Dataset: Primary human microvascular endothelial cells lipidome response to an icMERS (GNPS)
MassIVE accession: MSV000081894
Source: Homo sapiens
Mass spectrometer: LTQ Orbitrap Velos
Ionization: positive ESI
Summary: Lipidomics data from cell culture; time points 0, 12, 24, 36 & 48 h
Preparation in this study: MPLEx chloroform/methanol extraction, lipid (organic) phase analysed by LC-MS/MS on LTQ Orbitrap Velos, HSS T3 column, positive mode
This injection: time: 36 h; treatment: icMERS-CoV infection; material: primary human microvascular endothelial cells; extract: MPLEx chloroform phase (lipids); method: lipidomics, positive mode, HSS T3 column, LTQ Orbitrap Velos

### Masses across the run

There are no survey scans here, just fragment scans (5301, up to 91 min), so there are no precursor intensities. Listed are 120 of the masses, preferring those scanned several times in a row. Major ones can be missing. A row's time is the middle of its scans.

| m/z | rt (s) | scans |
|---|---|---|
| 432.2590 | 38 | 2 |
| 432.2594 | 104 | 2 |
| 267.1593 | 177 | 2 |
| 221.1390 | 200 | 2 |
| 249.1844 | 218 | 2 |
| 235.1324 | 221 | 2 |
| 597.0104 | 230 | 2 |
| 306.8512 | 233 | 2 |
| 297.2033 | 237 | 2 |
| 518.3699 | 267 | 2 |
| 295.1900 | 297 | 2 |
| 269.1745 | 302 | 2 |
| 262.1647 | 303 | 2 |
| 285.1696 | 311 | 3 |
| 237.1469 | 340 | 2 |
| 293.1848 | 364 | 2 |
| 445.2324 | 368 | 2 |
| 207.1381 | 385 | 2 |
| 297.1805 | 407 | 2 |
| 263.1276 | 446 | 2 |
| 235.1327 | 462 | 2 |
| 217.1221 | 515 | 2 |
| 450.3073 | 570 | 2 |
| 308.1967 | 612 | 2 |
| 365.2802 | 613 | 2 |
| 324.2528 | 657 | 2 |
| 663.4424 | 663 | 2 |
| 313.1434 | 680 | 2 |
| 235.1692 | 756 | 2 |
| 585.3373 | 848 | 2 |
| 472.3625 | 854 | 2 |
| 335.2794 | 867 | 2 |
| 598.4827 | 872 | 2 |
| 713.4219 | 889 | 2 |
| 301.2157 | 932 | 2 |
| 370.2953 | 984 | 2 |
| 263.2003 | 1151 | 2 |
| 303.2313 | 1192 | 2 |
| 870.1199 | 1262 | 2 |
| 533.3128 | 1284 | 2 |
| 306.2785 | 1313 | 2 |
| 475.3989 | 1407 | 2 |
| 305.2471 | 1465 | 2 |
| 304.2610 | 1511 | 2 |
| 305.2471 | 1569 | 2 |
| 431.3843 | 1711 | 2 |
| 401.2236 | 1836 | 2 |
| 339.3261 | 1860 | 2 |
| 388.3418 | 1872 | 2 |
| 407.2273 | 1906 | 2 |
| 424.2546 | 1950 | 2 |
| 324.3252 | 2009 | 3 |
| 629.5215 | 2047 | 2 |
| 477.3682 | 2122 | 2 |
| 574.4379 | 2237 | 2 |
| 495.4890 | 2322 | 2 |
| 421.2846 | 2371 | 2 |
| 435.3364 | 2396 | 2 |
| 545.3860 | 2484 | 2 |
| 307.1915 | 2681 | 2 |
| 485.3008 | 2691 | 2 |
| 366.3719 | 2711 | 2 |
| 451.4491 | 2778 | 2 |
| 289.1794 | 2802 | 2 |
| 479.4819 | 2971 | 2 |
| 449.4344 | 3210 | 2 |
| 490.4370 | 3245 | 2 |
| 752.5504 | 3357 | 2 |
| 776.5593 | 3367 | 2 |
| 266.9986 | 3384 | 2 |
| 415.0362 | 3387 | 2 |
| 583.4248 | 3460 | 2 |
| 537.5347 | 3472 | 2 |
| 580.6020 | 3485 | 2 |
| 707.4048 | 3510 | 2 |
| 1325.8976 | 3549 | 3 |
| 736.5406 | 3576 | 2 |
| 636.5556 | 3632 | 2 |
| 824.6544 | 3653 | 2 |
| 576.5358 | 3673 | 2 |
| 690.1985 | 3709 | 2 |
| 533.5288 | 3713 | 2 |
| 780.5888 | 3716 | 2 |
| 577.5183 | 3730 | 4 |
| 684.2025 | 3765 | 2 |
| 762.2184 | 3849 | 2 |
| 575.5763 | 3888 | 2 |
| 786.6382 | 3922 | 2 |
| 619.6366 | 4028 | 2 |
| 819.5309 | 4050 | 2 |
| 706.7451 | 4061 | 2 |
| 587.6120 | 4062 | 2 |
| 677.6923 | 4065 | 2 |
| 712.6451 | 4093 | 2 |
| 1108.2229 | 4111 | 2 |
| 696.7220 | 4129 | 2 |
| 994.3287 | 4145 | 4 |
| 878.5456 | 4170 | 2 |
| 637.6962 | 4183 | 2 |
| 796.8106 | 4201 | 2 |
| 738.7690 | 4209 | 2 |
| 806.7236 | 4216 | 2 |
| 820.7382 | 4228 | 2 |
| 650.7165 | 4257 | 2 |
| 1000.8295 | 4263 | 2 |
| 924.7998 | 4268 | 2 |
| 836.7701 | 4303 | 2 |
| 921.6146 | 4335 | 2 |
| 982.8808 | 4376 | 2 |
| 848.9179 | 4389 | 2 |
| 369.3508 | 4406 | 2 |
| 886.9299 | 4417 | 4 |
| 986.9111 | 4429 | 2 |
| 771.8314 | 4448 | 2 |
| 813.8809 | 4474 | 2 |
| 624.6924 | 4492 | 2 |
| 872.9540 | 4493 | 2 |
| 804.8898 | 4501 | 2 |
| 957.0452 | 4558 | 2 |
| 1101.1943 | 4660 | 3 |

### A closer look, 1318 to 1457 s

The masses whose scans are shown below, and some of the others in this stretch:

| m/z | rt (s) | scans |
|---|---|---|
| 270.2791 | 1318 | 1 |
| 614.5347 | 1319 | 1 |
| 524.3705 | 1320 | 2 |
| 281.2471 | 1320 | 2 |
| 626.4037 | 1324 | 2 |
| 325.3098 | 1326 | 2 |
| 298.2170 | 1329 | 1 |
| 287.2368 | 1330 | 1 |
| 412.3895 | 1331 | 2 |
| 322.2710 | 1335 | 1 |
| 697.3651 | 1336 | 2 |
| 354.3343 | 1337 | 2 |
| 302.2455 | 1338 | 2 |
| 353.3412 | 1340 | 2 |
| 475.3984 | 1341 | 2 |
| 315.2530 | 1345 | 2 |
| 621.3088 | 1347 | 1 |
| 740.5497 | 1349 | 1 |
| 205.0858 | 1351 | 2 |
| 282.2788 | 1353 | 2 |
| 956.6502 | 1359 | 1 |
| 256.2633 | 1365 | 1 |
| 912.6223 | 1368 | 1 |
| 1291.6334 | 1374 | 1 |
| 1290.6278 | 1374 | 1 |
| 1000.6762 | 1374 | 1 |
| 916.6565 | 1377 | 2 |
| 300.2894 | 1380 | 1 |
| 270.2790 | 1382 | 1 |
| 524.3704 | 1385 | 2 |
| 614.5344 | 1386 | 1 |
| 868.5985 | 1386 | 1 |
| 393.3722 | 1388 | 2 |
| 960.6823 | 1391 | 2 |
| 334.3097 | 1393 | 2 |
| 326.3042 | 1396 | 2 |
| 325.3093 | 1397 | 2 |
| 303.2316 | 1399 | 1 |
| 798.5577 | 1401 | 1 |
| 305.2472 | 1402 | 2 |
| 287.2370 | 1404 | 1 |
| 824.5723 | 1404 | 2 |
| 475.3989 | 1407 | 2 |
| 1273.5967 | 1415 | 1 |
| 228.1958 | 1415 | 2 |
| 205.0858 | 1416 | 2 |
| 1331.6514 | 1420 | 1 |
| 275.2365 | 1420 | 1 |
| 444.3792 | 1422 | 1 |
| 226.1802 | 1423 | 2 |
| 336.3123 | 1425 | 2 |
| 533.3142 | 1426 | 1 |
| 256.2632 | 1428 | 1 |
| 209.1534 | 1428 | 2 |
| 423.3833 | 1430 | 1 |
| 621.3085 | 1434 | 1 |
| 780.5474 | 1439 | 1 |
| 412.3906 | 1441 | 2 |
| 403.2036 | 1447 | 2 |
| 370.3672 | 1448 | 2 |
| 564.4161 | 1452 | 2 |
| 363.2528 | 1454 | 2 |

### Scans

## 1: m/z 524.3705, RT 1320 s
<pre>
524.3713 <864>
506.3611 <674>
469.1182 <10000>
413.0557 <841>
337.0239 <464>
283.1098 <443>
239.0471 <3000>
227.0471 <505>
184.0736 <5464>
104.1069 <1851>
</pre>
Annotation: lysophosphatidylcholine; LPC 18:0; C26H54NO7P; [M+H]+.
Peak formulas, by exact mass:
- 104.1069: C5H14NO+
- 184.0736: C5H15NO4P+
- 227.0471: C10H12O4P+
- 283.1098: C14H20O4P+
- 506.3611: C26H53NO6P+ loss of H2O
- 524.3713: precursor

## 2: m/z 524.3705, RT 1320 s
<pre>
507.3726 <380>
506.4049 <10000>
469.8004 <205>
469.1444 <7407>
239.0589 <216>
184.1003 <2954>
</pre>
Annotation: Ion formula probably C26H55NO7P+. Much of the strong signal is not assigned to this ion.

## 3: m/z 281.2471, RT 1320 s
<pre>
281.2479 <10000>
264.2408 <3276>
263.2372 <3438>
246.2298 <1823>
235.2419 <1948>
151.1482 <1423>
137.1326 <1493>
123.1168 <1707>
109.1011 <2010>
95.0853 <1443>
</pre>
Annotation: Ion formula C18H33O2+; adduct and structure open.
Peak formulas, by exact mass:
- 95.0853: C7H11+ loss of C11H22O2
- 109.1011: C8H13+ loss of C10H20O2
- 123.1168: C9H15+ loss of C9H18O2
- 137.1326: C10H17+ loss of C8H16O2
- 151.1482: C11H19+ loss of C7H14O2
- 235.2419: C17H31+ loss of CH2O2
- 263.2372: C18H31O+ loss of H2O
- 281.2479: precursor

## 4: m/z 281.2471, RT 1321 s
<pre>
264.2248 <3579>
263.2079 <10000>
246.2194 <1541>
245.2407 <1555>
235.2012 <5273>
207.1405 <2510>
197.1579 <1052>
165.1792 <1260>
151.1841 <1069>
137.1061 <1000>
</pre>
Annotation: Ion formula C18H33O2+; adduct and structure open. This scan alone may not settle the call. Much of the strong signal is not assigned to this ion.

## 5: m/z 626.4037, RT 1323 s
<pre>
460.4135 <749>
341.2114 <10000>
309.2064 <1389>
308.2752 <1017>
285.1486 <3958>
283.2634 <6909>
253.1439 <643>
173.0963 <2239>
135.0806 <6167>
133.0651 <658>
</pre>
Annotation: Likely formula C37H52O7 ([M+NH4]+, ion C37H56NO7+). Likely class: Benzene and substituted derivatives.
Peak formulas, by exact mass:
- 133.0651: C9H9O+
- 135.0806: C9H11O+
- 173.0963: C12H13O+
- 253.1439: C14H21O4+
- 283.2634: C18H35O2+
- 285.1486: C18H21O3+
- 309.2064: C18H29O4+
- 341.2114: C22H29O3+

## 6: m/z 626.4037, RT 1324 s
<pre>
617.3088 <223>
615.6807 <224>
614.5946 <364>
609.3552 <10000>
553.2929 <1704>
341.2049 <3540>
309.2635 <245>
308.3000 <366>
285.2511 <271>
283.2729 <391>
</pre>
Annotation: Ion formula C37H56NO7+; adduct and structure open. This scan alone may not settle the call. Much of the strong signal is not assigned to this ion.

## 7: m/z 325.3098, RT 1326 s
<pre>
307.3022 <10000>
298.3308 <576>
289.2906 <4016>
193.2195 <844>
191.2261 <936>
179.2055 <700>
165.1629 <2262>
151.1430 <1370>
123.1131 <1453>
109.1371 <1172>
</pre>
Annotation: Ion formula probably C21H41O2+.

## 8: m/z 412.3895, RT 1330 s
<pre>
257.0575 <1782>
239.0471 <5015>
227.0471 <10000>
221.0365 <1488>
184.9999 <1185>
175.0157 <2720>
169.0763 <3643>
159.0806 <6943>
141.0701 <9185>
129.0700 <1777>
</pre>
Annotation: Low-mass fragments fit 141.0701 C11H9+, 129.0700 C10H9+. Formula: undetermined. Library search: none.

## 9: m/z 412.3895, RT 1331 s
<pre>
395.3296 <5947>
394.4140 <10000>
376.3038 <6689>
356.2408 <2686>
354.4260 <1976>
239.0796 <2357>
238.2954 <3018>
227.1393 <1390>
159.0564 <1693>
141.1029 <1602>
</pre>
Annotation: Low-mass fragments fit 141.1029 C7H13N2O+. Formula: undetermined. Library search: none.

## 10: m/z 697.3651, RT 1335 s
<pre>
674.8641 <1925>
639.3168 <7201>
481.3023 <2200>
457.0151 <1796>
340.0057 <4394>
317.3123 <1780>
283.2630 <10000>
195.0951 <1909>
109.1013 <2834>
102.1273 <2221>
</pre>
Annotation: Low-mass fragments fit 109.1013 C8H13+, 102.1273 C6H16N+. Formula: undetermined. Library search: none.

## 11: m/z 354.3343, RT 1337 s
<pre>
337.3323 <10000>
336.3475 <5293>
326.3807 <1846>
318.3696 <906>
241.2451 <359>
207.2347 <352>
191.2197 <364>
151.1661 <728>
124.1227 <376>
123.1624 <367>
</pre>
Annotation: Ion formula C22H44NO2+; adduct and structure open. This scan alone may not settle the call.

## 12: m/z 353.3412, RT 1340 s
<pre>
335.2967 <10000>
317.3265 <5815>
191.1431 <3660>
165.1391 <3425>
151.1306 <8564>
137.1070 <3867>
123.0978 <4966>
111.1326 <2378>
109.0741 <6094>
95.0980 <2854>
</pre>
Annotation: Ion formula C23H45O2+; adduct and structure open. This scan alone may not settle the call. Much of the strong signal is not assigned to this ion.

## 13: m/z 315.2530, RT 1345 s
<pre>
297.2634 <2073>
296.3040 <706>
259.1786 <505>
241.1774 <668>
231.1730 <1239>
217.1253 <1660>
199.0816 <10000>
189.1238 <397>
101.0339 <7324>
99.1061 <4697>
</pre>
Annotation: Ion formula C18H35O4+; adduct and structure open. This scan alone may not settle the call. Much of the strong signal is not assigned to this ion.

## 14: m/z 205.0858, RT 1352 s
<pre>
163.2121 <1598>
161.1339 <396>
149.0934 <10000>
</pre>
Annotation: Ion formula C12H13O3+; adduct and structure open. This scan alone may not settle the call. Much of the strong signal is not assigned to this ion.

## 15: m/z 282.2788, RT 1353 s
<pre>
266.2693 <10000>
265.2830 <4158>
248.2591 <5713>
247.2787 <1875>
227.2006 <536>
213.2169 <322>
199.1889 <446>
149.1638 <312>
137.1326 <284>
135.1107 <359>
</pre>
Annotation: Ion formula probably C18H36NO+. Much of the strong signal is not assigned to this ion.

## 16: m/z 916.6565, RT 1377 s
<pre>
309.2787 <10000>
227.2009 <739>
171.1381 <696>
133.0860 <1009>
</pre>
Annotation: Tentatively CCCCCCCCC=CCCCCCCCC(=O)OCCOCCOCCOCCOCCOCCOCCOCCOCCOCCOCCOCCOCCOCCO or a related isomer (C46H90O16, [M+NH4]+).
Peak formulas, by exact mass:
- 133.0860: C6H13O3+
- 171.1381: C10H19O2+
- 227.2009: C14H27O2+
- 309.2787: C20H37O2+
Structure candidates for C46H90O16 [M+NH4]+, most likely first:
- CCCCCCCCC=CCCCCCCCC(=O)OCCOCCOCCOCCOCCOCCOCCOCCOCCOCCOCCOCCOCCOCCO, p=0.42
- not listed, p=0.58

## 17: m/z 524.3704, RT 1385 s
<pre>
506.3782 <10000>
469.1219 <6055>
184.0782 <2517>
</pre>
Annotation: Ion formula C26H55NO7P+; adduct and structure open. Much of the strong signal is not assigned to this ion.

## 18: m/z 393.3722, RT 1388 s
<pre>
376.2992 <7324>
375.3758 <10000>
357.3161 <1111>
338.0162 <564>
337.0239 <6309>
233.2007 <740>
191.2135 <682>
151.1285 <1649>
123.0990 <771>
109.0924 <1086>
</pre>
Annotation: Ion formula probably C26H49O2+. This scan alone may not settle the call. Much of the strong signal is not assigned to this ion.

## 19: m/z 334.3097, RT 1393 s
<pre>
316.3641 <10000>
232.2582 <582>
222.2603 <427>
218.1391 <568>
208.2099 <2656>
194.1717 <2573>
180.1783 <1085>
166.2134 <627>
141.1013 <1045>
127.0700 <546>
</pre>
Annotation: Ion formula C22H40NO+; adduct and structure open. This scan alone may not settle the call. Much of the strong signal is not assigned to this ion.

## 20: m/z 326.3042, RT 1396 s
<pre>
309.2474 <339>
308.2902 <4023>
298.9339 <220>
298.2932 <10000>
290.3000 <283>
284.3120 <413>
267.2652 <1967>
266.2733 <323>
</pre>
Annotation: Ion formula C20H40NO2+; adduct and structure open. This scan alone may not settle the call. Much of the strong signal is not assigned to this ion.

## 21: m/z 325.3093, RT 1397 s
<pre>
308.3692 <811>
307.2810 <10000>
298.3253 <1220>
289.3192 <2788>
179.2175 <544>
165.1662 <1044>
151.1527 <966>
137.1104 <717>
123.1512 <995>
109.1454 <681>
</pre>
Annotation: Ion formula C21H41O2+; adduct and structure open. This scan alone may not settle the call. Much of the strong signal is not assigned to this ion.

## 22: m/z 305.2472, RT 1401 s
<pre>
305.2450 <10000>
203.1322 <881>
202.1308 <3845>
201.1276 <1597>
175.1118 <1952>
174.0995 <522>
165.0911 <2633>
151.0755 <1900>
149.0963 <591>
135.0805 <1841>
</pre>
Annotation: Low-mass fragments fit 149.0963 C10H13O+, 135.0805 C9H11O+. Formula: undetermined. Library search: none.

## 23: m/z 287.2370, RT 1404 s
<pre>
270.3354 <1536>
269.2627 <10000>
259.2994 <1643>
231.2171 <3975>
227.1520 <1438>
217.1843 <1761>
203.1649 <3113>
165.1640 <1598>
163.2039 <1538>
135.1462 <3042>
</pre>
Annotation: Ion formula C20H31O+; adduct and structure open. This scan alone may not settle the call. Much of the strong signal is not assigned to this ion.

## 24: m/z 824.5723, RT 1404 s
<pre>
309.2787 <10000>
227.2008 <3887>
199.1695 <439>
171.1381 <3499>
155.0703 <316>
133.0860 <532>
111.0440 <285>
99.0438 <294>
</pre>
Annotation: Ion formula probably C42H82NO14+.
Peak formulas, by exact mass:
- 133.0860: C6H13O3+
- 171.1381: C10H19O2+
- 199.1695: C12H23O2+
- 227.2008: C14H27O2+
- 309.2787: C20H37O2+
Structure candidates for C42H78O14 [M+NH4]+, most likely first:
- CCCCCCCCC=CCCCCCCCC(=O)OCCOCCOCCOCCOCCOCCOCCOCCOCCOC(=O)CCCCC(=O)O (in silico), p=0.16
- not listed, p=0.84

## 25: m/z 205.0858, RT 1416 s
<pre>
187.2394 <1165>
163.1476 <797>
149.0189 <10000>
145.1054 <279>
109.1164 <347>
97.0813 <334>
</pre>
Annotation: Ion formula probably C12H13O3+. This scan alone may not settle the call. Much of the strong signal is not assigned to this ion.

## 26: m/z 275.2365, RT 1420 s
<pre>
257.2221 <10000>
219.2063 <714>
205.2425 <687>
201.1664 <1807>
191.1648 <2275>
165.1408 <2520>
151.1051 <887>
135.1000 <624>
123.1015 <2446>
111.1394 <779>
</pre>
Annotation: Ion formula probably C19H31O+.

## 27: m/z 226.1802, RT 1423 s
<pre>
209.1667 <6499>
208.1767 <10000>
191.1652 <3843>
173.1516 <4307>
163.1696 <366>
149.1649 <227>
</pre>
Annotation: Ion formula probably C13H24NO2+. This scan alone may not settle the call. Much of the strong signal is not assigned to this ion.

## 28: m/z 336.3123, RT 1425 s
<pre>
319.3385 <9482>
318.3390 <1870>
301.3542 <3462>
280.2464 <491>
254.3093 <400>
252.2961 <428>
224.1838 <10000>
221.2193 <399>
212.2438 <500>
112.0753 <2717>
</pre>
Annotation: Ion formula C19H38N5+; adduct and structure open. This scan alone may not settle the call. Much of the strong signal is not assigned to this ion.

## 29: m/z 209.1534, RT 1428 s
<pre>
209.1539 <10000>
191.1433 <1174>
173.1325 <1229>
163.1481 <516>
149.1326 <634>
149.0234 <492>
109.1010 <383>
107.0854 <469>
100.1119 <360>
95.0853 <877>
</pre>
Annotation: Likely formula C13H20O2 ([M+H]+, ion C13H21O2+).
Peak formulas, by exact mass:
- 95.0853: C7H11+ loss of C6H10O2
- 107.0854: C8H11+ loss of C5H10O2
- 109.1010: C8H13+ loss of C5H8O2
- 149.1326: C11H17+ loss of C2H4O2
- 163.1481: C12H19+ loss of CH2O2
- 173.1325: C13H17+ loss of 2 H2O
- 191.1433: C13H19O+ loss of H2O
- 209.1539: precursor

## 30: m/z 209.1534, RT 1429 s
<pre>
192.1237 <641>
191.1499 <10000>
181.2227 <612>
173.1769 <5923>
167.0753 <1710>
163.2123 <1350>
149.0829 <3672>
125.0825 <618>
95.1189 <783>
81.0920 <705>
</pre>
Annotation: Ion formula C13H21O2+; adduct and structure open. This scan alone may not settle the call. Much of the strong signal is not assigned to this ion.

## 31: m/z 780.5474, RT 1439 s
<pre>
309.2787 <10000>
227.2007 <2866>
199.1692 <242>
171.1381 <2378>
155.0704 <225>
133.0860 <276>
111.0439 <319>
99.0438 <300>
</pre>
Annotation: Likely formula C40H74O13 ([M+NH4]+, ion C40H78NO13+).
Peak formulas, by exact mass:
- 171.1381: C10H19O2+
- 227.2007: C14H27O2+
- 309.2787: C20H37O2+
Structure candidates for C40H74O13 [M+NH4]+, most likely first:
- CCCCCCCCC=CCCCCCCCC(=O)OCCOCCOCCOCCOCCOCCOCCOCCOC(=O)CCCCC(=O)O (in silico), p=0.19
- not listed, p=0.81

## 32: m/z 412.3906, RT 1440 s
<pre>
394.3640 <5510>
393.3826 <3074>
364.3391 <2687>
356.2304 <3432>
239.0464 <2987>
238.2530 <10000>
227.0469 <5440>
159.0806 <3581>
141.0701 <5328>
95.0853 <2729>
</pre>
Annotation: Low-mass fragments fit 141.0701 C11H9+, 95.0853 C7H11+. Formula: undetermined. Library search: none.

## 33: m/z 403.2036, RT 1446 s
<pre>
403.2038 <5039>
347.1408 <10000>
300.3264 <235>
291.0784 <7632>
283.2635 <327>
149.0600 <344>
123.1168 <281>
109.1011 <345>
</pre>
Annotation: Ion formula probably C23H32O4P+.
Peak formulas, by exact mass:
- 291.0784: C15H16O4P+ loss of C8H16
- 347.1408: C19H24O4P+ loss of C4H8
- 403.2038: precursor
Structure candidates for C23H31O4P [M+H]+, most likely first:
- Cc1cc2c(c(C(C)(C)C)c1)OP(=O)(O)Oc1c(cc(C)cc1C(C)(C)C)C2, p=0.46
- not listed, p=0.54

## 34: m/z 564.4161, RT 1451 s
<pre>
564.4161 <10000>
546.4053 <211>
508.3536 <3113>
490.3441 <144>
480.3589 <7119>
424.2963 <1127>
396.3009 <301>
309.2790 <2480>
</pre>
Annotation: Ion formula probably C35H54N3O3+.
Peak formulas, by exact mass:
- 309.2790: C20H37O2+
- 396.3009: C25H38N3O+ loss of C10H16O2
- 424.2963: C26H38N3O2+ loss of C9H16O
- 480.3589: C30H46N3O2+ loss of C5H8O
- 508.3536: C31H46N3O3+ loss of C4H8
- 564.4161: precursor

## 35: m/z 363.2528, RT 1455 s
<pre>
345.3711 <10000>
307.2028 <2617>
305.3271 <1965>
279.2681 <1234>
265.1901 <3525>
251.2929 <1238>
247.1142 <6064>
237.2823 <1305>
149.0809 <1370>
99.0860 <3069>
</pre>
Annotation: Ion formula C22H35O4+; adduct and structure open. This scan alone may not settle the call. Much of the strong signal is not assigned to this ion.

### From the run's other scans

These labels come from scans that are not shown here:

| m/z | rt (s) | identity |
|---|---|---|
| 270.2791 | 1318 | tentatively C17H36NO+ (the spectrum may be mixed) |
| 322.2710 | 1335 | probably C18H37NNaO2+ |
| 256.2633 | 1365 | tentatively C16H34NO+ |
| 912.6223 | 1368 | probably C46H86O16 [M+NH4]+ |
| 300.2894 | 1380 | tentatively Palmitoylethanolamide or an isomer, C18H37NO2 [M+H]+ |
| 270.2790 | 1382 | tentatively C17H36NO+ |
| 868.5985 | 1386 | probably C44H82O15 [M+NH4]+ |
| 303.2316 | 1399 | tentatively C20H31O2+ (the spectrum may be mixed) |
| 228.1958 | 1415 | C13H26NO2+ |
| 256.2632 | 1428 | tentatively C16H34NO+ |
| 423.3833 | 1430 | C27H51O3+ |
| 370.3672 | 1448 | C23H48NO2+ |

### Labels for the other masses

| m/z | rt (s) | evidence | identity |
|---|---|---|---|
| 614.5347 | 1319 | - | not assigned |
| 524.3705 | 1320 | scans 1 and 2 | LPC 18:0, C26H54NO7P [M+H]+ |
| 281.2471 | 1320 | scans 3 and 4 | C18H33O2+ |
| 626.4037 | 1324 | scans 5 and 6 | probably C37H52O7 [M+NH4]+ |
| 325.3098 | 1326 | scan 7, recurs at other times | tentatively C21H41O2+ (perhaps background, or a peak's tail) |
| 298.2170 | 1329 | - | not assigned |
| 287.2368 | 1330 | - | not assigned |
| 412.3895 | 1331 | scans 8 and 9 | not assigned |
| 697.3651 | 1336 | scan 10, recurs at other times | not assigned (perhaps background, or a peak's tail) |
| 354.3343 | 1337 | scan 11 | probably C22H44NO2+ |
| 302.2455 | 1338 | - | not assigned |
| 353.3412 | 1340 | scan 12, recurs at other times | probably C23H45O2+ (the spectrum may be mixed) (perhaps background, or a peak's tail) |
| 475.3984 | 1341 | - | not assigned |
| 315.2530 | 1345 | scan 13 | probably C18H35O4+ (the spectrum may be mixed) |
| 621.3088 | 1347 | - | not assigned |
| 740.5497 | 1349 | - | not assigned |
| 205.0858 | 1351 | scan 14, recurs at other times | probably C12H13O3+ (the spectrum may be mixed) (perhaps background, or a peak's tail) |
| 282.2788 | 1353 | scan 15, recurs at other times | tentatively C18H36NO+ (the spectrum may be mixed) (perhaps background, or a peak's tail) |
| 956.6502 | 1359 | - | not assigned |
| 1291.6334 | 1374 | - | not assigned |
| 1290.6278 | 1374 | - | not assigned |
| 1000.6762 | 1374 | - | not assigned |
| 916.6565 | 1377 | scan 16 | tentatively CCCCCCCCC=CCCCCCCCC(=O)OCCOCCOCCOCCOCCOCCOCCOCCOCCOCCOCCOCCOCCOCCO or an isomer, C46H90O16 [M+NH4]+, usually a lab contaminant |
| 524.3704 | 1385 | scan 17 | probably C26H55NO7P+ (the spectrum may be mixed) |
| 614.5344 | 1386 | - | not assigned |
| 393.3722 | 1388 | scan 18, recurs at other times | tentatively C26H49O2+ (the spectrum may be mixed) (perhaps background, or a peak's tail) |
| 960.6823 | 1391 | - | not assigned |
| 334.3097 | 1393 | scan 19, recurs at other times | probably C22H40NO+ (the spectrum may be mixed) (perhaps background, or a peak's tail) |
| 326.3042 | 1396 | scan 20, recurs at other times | probably C20H40NO2+ (the spectrum may be mixed) (perhaps background, or a peak's tail) |
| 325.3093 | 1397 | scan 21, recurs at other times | probably C21H41O2+ (the spectrum may be mixed) (perhaps background, or a peak's tail) |
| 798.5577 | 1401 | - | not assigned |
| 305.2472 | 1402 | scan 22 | not assigned |
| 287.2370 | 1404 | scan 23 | probably C20H31O+ (the spectrum may be mixed) |
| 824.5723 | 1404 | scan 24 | tentatively C42H82NO14+ |
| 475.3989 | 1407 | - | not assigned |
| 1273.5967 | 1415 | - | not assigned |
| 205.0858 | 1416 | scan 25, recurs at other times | tentatively C12H13O3+ (the spectrum may be mixed) (perhaps background, or a peak's tail) |
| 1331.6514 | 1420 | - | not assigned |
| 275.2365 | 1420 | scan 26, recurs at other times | tentatively C19H31O+ (perhaps background, or a peak's tail) |
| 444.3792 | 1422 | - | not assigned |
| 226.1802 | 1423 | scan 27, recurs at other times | tentatively C13H24NO2+ (the spectrum may be mixed) (perhaps background, or a peak's tail) |
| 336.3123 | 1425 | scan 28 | probably C19H38N5+ (the spectrum may be mixed) |
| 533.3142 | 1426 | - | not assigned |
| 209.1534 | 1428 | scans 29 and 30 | probably C13H20O2 [M+H]+ |
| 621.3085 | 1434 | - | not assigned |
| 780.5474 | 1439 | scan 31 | probably C40H74O13 [M+NH4]+ |
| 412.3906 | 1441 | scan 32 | not assigned |
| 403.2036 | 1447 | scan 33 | tentatively C23H32O4P+ |
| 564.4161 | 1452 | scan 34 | tentatively C35H54N3O3+ |
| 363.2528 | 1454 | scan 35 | probably C22H35O4+ (the spectrum may be mixed) |